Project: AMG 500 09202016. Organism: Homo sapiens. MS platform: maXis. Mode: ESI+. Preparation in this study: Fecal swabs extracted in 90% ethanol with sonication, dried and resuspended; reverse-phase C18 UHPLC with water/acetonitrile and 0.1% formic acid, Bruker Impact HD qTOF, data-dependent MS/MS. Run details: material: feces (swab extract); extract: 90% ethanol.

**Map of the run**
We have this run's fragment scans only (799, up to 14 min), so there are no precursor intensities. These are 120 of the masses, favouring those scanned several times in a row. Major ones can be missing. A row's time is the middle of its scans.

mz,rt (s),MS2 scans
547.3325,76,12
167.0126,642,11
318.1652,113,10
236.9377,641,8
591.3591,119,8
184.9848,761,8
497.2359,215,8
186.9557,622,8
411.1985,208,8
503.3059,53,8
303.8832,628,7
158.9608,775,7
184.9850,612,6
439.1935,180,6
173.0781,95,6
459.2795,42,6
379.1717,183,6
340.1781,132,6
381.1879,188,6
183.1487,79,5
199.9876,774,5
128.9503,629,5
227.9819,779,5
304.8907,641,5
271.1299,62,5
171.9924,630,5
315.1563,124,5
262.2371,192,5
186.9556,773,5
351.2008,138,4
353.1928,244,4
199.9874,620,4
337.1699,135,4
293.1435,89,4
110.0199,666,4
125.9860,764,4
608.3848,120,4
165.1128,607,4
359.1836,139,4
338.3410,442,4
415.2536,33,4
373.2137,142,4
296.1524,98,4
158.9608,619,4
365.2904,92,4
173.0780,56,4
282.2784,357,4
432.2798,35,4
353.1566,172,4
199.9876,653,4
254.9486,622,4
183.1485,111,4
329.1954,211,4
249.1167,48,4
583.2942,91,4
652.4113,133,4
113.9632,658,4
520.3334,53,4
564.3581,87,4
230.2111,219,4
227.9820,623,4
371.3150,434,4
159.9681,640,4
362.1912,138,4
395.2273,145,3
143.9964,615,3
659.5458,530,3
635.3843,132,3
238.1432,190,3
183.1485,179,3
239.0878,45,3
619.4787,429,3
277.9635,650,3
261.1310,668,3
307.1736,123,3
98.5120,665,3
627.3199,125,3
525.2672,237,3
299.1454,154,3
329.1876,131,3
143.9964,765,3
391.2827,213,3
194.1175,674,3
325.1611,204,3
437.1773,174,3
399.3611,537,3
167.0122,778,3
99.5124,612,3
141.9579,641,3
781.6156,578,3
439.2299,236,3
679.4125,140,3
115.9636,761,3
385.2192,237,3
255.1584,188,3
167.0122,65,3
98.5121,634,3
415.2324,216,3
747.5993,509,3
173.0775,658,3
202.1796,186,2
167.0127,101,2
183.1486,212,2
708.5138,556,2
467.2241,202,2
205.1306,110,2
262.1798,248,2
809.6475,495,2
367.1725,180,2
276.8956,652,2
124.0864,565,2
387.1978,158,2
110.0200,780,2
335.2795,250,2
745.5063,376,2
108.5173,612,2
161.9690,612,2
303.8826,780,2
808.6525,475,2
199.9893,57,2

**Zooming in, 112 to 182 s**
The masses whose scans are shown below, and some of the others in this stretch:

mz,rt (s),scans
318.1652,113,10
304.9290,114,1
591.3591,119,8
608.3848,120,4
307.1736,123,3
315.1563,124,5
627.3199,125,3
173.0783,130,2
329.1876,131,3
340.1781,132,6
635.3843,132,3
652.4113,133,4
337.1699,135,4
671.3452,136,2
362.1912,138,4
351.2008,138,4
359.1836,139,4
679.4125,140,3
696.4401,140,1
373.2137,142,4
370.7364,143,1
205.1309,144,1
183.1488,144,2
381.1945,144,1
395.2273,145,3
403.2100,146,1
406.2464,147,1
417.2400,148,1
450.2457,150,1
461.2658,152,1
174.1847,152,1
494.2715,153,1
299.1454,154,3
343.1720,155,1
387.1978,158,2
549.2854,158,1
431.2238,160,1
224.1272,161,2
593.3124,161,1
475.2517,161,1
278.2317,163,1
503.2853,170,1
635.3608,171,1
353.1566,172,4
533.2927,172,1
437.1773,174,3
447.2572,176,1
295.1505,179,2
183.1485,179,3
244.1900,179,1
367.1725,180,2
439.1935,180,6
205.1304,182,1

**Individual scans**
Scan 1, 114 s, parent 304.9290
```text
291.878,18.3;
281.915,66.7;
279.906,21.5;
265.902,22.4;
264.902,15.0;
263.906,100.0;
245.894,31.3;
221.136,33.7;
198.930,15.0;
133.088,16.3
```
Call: Not annotated.

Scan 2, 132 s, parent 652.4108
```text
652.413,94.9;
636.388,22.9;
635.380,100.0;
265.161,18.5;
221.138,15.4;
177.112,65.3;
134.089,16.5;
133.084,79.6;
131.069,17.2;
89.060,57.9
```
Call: Likely HO-PEG14-OH, OCCOCCOCCOCCOCCOCCOCCOCCOCCOCCOCCOCCOCCOCCO (C28H58O15, [M+NH4]+). This scan alone may not settle the call. Estimated probability 0.71.
Peak formulas, by exact mass: 89.060: C4H9O2+; 177.112: C8H17O4+; 221.138: C10H21O5+; 635.380: C28H59O15+ loss of NH3; 652.413: C28H62NO15+ (precursor)
Structure candidates for C28H58O15 [M+NH4]+, most likely first: HO-PEG14-OH, OCCOCCOCCOCCOCCOCCOCCOCCOCCOCCOCCOCCOCCOCCO (0.71); something else (0.29)

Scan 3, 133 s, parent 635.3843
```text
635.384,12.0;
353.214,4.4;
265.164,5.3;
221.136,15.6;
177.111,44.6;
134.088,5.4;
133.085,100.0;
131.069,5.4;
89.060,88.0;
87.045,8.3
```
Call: Appears at about the same time as scan 2, and together they fit one molecule, C28H58O15, as [M+NH4]+ there and [M+H]+ here. Tentatively HO-PEG14-OH, OCCOCCOCCOCCOCCOCCOCCOCCOCCOCCOCCOCCOCCOCCO (C28H58O15, [M+H]+). Estimated probability 0.67. Likely class: Organooxygen compounds.
Peak formulas, by exact mass: 87.045: C4H7O2+; 89.060: C4H9O2+; 133.085: C6H13O3+; 177.111: C8H17O4+; 265.164: C12H25O6+; 353.214: C16H33O8+; 635.384: C28H59O15+ (precursor)
Structure candidates for C28H58O15 [M+H]+, most likely first: HO-PEG14-OH, OCCOCCOCCOCCOCCOCCOCCOCCOCCOCCOCCOCCOCCOCCO (0.67); something else (0.33)

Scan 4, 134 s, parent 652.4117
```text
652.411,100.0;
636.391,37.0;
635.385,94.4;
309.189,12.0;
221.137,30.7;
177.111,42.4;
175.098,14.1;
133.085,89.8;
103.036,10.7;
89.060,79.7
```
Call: Likely HO-PEG14-OH, OCCOCCOCCOCCOCCOCCOCCOCCOCCOCCOCCOCCOCCOCCO (C28H58O15, [M+NH4]+). Estimated probability 0.83. Likely class: Organooxygen compounds.
Peak formulas, by exact mass: 89.060: C4H9O2+; 133.085: C6H13O3+; 177.111: C8H17O4+; 221.137: C10H21O5+; 309.189: C14H29O7+; 635.385: C28H59O15+ loss of NH3; 652.411: C28H62NO15+ (precursor)
Structure candidates for C28H58O15 [M+NH4]+, most likely first: HO-PEG14-OH, OCCOCCOCCOCCOCCOCCOCCOCCOCCOCCOCCOCCOCCOCCO (0.83); something else (0.17)

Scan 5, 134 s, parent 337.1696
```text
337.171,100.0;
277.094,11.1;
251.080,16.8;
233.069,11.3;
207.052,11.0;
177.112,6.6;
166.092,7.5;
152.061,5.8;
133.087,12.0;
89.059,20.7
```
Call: No annotation.

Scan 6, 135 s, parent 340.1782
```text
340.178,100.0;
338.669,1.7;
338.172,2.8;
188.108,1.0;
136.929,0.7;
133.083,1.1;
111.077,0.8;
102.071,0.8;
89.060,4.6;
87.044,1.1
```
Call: No confident match or formula.

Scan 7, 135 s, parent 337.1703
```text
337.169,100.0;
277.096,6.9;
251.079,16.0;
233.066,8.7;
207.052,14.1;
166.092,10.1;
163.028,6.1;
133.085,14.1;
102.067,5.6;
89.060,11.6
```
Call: Unknown.

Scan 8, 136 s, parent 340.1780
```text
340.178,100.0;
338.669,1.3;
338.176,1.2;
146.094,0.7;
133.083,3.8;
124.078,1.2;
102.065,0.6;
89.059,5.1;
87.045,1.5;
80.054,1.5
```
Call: Unknown.

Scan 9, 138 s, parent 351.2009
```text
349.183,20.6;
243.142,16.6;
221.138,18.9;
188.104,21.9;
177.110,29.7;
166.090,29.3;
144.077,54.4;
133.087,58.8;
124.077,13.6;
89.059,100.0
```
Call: Tentative composition C16H31O8+. This scan alone may not settle the call. Estimated probability 0.70.
Peak formulas, by exact mass: 89.059: C4H9O2+; 133.087: C6H13O3+; 221.138: C10H21O5+ loss of C6H10O3
Structure candidates for C16H30O8 [M+H]+, most likely first: OCCOCCOCCOCC#CCOCCOCCOCCO (0.06); C#COCCOCCOCCOCCOCCOCCOCCO (0.04); something else (0.90)

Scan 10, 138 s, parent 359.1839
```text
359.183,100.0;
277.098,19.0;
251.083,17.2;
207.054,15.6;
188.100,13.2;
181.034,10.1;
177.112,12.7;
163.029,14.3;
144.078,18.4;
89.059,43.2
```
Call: Tentatively CCCCCCOCCOCCOCCOCCOP(=O)(O)O (C14H31O8P, [M+H]+).

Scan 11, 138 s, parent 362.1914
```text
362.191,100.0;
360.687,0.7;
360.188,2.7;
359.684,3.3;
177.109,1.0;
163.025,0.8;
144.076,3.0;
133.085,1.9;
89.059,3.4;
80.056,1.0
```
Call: No confident match or formula.

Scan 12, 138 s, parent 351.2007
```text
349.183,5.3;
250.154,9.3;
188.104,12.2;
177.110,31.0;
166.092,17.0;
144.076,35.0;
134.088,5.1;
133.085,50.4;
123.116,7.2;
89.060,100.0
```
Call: Tentative composition C16H31O8+. This scan alone may not settle the call. Estimated probability 0.70.
Peak formulas, by exact mass: 89.060: C4H9O2+; 123.116: C9H15+; 133.085: C6H13O3+
Structure candidates for C16H30O8 [M+H]+, most likely first: OCCOCCOCCOCC#CCOCCOCCOCCO (0.06); C#COCCOCCOCCOCCOCCOCCOCCO (0.04); something else (0.90)

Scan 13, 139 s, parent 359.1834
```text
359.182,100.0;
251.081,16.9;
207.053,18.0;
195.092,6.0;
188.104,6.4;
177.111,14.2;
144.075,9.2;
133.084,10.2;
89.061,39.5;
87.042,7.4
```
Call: Tentative composition C21H27O5+. This scan alone may not settle the call.

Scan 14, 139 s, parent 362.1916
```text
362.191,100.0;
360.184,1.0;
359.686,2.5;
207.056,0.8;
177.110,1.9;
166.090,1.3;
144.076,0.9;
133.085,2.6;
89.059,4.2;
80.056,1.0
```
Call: Not annotated.

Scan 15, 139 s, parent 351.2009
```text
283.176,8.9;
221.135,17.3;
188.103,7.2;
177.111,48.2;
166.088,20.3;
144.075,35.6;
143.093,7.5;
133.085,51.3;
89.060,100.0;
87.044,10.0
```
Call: Tentative composition C16H31O8+. This scan alone may not settle the call. Estimated probability 0.70.
Peak formulas, by exact mass: 87.044: C4H7O2+; 89.060: C4H9O2+; 133.085: C6H13O3+; 283.176: C12H27O7+ loss of C4H4O
Structure candidates for C16H30O8 [M+H]+, most likely first: OCCOCCOCCOCC#CCOCCOCCOCCO (0.06); C#COCCOCCOCCOCCOCCOCCOCCO (0.04); something else (0.90)

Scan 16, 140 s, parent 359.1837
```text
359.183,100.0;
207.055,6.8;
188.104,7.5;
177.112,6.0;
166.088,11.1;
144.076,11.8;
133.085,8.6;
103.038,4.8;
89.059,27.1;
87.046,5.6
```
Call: Tentative composition C21H27O5+. This scan alone may not settle the call. Estimated probability 0.86.
Peak formulas, by exact mass: 103.038: C4H7O3+

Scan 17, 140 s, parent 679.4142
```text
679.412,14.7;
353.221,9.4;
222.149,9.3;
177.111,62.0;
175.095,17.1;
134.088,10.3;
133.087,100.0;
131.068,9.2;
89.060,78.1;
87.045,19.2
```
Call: Tentative composition C30H63O16+. This scan alone may not settle the call. Estimated probability 0.73.
Peak formulas, by exact mass: 87.045: C4H7O2+; 89.060: C4H9O2+; 175.095: C8H15O4+; 177.111: C8H17O4+; 679.412: C30H63O16+ (precursor)

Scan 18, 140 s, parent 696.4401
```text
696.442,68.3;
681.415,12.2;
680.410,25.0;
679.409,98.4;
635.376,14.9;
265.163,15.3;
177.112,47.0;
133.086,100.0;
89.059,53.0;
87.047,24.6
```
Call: Likely HO-PEG15-OH, OCCOCCOCCOCCOCCOCCOCCOCCOCCOCCOCCOCCOCCOCCOCCO (C30H62O16, [M+NH4]+). Estimated probability 0.73. Likely class: Organooxygen compounds.
Peak formulas, by exact mass: 89.059: C4H9O2+; 133.086: C6H13O3+; 177.112: C8H17O4+; 265.163: C12H25O6+; 679.409: C30H63O16+ loss of NH3; 696.442: C30H66NO16+ (precursor)
Structure candidates for C30H62O16 [M+NH4]+, most likely first: HO-PEG15-OH, OCCOCCOCCOCCOCCOCCOCCOCCOCCOCCOCCOCCOCCOCCOCCO (0.73); something else (0.27)

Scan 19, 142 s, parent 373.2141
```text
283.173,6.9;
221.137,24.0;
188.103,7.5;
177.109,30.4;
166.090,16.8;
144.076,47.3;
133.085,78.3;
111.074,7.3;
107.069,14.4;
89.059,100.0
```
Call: Likely magnesium adduct ion: MgC11H33N4O8+. Estimated probability 0.58.

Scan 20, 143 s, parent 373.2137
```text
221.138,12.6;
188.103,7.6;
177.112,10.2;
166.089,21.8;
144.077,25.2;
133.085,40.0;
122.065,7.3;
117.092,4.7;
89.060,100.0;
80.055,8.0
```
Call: Likely magnesium adduct ion: MgC11H33N4O8+. Estimated probability 0.58.

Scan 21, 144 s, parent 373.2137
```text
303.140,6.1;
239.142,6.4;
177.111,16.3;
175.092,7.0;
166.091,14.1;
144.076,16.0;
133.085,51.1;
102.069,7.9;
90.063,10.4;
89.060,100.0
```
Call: Likely magnesium adduct ion: MgC11H33N4O8+. Estimated probability 0.58.

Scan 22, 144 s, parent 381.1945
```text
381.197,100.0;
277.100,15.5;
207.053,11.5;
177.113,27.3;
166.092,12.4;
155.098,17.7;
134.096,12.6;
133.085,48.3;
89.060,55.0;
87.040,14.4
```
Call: Unassigned.

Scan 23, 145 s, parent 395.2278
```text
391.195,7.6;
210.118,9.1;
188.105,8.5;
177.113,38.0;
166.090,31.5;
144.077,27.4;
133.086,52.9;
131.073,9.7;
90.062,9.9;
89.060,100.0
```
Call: Tentative composition C18H35O9+. This scan alone may not settle the call. Estimated probability 0.74.
Peak formulas, by exact mass: 89.060: C4H9O2+; 133.086: C6H13O3+; 177.113: C8H17O4+

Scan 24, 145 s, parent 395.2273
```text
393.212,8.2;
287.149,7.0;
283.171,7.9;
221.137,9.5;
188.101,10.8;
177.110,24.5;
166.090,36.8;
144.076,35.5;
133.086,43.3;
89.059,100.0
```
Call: Tentative composition C18H35O9+. This scan alone may not settle the call. Estimated probability 0.74.
Peak formulas, by exact mass: 89.059: C4H9O2+; 133.086: C6H13O3+; 221.137: C10H21O5+ loss of C8H14O4

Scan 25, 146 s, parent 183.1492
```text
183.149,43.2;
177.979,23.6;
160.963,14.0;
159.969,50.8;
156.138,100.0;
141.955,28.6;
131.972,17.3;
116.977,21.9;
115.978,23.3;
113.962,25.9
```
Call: C10H19N2O+; most likely C10H18N2O as [M+H]+. No structure assigned. Much of the strong signal is not assigned to this ion.

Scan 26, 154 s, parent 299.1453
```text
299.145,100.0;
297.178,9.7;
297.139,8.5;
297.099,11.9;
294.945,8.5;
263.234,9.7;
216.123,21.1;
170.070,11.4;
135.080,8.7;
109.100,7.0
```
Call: Not annotated.

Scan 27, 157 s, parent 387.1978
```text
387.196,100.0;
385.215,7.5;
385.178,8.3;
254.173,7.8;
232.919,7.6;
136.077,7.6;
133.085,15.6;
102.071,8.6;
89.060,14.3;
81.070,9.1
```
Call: Tentative composition C17H32NaO8+. This ion alone may not settle the call.

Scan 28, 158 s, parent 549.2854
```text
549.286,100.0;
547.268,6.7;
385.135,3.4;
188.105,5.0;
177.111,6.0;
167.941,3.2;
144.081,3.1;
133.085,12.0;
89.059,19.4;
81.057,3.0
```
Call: Tentative composition C24H46NaO12+. This ion alone may not settle the call. Estimated probability 0.55.
Peak formulas, by exact mass: 89.059: C4H9O2+; 133.085: C6H13O3+; 177.111: C8H17O4+; 385.135: C14H25O12+ loss of C10H21Na; 549.286: C24H46NaO12+ (precursor)

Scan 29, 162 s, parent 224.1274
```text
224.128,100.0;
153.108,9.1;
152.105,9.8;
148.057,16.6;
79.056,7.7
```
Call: Tentative composition C12H18NO3+. This scan alone may not settle the call.

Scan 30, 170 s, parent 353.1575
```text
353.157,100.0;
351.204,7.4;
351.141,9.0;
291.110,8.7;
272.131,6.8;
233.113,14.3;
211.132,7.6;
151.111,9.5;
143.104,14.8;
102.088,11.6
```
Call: Tentative composition C16H26NaO7+. This scan alone may not settle the call.

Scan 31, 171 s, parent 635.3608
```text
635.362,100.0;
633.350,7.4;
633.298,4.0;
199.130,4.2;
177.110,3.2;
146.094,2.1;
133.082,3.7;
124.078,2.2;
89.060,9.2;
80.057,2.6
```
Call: No annotation.

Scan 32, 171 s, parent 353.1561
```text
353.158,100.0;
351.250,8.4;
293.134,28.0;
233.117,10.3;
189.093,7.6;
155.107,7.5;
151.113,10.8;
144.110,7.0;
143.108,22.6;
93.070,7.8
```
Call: Tentative composition C16H26NaO7+. This scan alone may not settle the call.

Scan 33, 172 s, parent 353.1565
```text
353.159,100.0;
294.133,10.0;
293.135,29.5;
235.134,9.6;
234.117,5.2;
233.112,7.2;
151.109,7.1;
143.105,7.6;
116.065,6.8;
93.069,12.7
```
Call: Tentative composition C16H26NaO7+.

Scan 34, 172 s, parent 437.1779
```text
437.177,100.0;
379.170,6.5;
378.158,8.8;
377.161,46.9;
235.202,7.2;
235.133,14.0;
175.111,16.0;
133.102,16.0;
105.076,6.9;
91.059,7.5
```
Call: Tentative composition C20H30NaO9+. Estimated probability 0.55.
Peak formulas, by exact mass: 133.102: C10H13+; 175.111: C12H15O+; 235.133: C14H19O3+; 377.161: C20H25O7+; 379.170: C18H28NaO7+ loss of C2H2O2; 437.177: C20H30NaO9+ (precursor)

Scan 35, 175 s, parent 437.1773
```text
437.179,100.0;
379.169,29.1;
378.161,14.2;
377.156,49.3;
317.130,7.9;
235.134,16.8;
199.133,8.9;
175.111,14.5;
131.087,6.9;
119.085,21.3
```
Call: Tentative composition C20H30NaO9+. This scan alone may not settle the call. Estimated probability 0.87.
Peak formulas, by exact mass: 119.085: C9H11+; 175.111: C12H15O+; 199.133: C11H19O3+; 377.156: C18H26NaO7+ loss of C2H4O2; 437.179: C20H30NaO9+ (precursor)

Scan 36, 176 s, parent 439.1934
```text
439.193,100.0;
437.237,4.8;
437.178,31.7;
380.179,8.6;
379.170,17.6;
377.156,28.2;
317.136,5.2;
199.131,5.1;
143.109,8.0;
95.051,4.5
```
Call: Tentative composition C20H32NaO9+. Estimated probability 0.78.
Peak formulas, by exact mass: 199.131: C9H20NaO3+; 317.136: C16H22NaO5+ loss of C4H10O4; 377.156: C18H26NaO7+ loss of C2H6O2; 379.170: C18H28NaO7+ loss of C2H4O2; 380.179: C18H29NaO7+•; 439.193: C20H32NaO9+ (precursor)

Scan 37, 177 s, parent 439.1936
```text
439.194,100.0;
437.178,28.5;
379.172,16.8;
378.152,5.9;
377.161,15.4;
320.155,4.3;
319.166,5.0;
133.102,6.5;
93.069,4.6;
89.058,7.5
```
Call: Tentative composition C20H32NaO9+. This scan alone may not settle the call.

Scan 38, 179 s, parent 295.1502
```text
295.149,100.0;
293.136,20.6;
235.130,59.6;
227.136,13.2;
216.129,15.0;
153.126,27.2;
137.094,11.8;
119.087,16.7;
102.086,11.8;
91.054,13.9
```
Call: Tentative composition C14H24NaO5+. This scan alone may not settle the call.

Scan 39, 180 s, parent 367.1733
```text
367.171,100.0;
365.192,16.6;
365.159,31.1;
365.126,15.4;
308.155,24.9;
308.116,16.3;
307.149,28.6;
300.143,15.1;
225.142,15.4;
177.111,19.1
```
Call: Tentative composition C17H28NaO7+. This scan alone may not settle the call.

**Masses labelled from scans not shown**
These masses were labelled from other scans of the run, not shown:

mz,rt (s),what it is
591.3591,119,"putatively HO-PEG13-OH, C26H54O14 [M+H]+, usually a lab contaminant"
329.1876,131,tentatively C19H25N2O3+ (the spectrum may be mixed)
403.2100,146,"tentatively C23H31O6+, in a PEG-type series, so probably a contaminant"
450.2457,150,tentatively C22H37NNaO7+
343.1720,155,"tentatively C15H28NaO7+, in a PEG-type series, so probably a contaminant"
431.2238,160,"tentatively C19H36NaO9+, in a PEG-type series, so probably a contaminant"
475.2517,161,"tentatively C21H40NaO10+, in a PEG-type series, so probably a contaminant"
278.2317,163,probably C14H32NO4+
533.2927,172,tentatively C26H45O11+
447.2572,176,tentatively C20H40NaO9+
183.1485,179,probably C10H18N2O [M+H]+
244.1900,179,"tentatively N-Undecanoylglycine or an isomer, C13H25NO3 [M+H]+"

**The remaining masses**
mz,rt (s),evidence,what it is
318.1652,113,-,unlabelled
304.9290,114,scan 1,unlabelled
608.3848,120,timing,"probably [M+NH4]+ of the molecule that gives 591.3591 (putatively HO-PEG13-OH), usually a lab contaminant"
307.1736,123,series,"likely a PEG-type polymer or detergent, in a series with steps of C2H4O"
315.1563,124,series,"likely a PEG-type polymer or detergent, in a series with steps of C2H4O"
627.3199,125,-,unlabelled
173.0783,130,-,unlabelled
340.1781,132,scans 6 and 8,unlabelled
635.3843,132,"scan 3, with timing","probably [M+H]+ of the molecule that gives 652.4113 (likely HO-PEG14-OH), usually a lab contaminant"
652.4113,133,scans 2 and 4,"likely HO-PEG14-OH, C28H58O15 [M+NH4]+, usually a lab contaminant"
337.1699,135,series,"likely a PEG-type polymer or detergent, in a series with steps of C2H4O"
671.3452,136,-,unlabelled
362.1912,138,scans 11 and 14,unlabelled
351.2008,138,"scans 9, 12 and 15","tentatively C16H31O8+, in a PEG-type series, so probably a contaminant"
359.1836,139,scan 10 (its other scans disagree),"tentatively CCCCCCOCCOCCOCCOCCOP(=O)(O)O, C14H31O8P [M+H]+, usually a lab contaminant"
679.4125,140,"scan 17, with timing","probably [M+H]+ of the molecule that gives 696.4401 (likely HO-PEG15-OH), usually a lab contaminant"
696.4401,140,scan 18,"likely HO-PEG15-OH, C30H62O16 [M+NH4]+, usually a lab contaminant"
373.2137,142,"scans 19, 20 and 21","probably a magnesium adduct ion, in a PEG-type series, so probably a contaminant"
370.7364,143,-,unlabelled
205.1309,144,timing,probably [M+Na]+ of the molecule that gives 183.1488 (C10H18N2O)
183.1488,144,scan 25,probably C10H18N2O [M+H]+ (the spectrum may be mixed)
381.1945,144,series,"likely a PEG-type polymer or detergent, in a series with steps of C2H4O"
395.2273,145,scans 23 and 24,"tentatively C18H35O9+, in a PEG-type series, so probably a contaminant"
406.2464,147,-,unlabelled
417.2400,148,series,"likely a PEG-type polymer or detergent, in a series with steps of C2H4O"
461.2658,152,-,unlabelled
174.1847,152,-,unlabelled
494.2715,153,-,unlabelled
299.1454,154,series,"likely a PEG-type polymer or detergent, in a series with steps of C2H4O"
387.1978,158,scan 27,"tentatively C17H32NaO8+, in a PEG-type series, so probably a contaminant"
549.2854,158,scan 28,tentatively C24H46NaO12+
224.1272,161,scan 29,tentatively C12H18NO3+
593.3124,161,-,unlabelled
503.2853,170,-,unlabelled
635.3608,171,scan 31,unlabelled
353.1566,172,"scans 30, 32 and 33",tentatively C16H26NaO7+
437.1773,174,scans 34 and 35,tentatively C20H30NaO9+
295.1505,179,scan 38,tentatively C14H24NaO5+
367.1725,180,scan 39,tentatively C17H28NaO7+
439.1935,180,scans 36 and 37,tentatively C20H32NaO9+
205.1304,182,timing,probably [M+Na]+ of the molecule that gives 183.1485 (C10H18N2O)

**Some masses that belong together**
- At 119 s, 2 masses probably come from one molecule, putatively HO-PEG13-OH (C26H54O14), usually a lab contaminant: 591.3591 [M+H]+ and 608.3848 [M+NH4]+.
- At 133 s, 2 masses probably come from one molecule, likely HO-PEG14-OH (C28H58O15), usually a lab contaminant: 652.4113 [M+NH4]+ and 635.3843 [M+H]+.
- At 140 s, 2 masses probably come from one molecule, likely HO-PEG15-OH (C30H62O16), usually a lab contaminant: 696.4401 [M+NH4]+ and 679.4125 [M+H]+.
- At 144 s, 2 masses probably come from one molecule, C10H18N2O: 183.1488 [M+H]+ and 205.1309 [M+Na]+.
- At 179 s, 2 masses probably come from one molecule, C10H18N2O: 183.1485 [M+H]+ and 205.1304 [M+Na]+.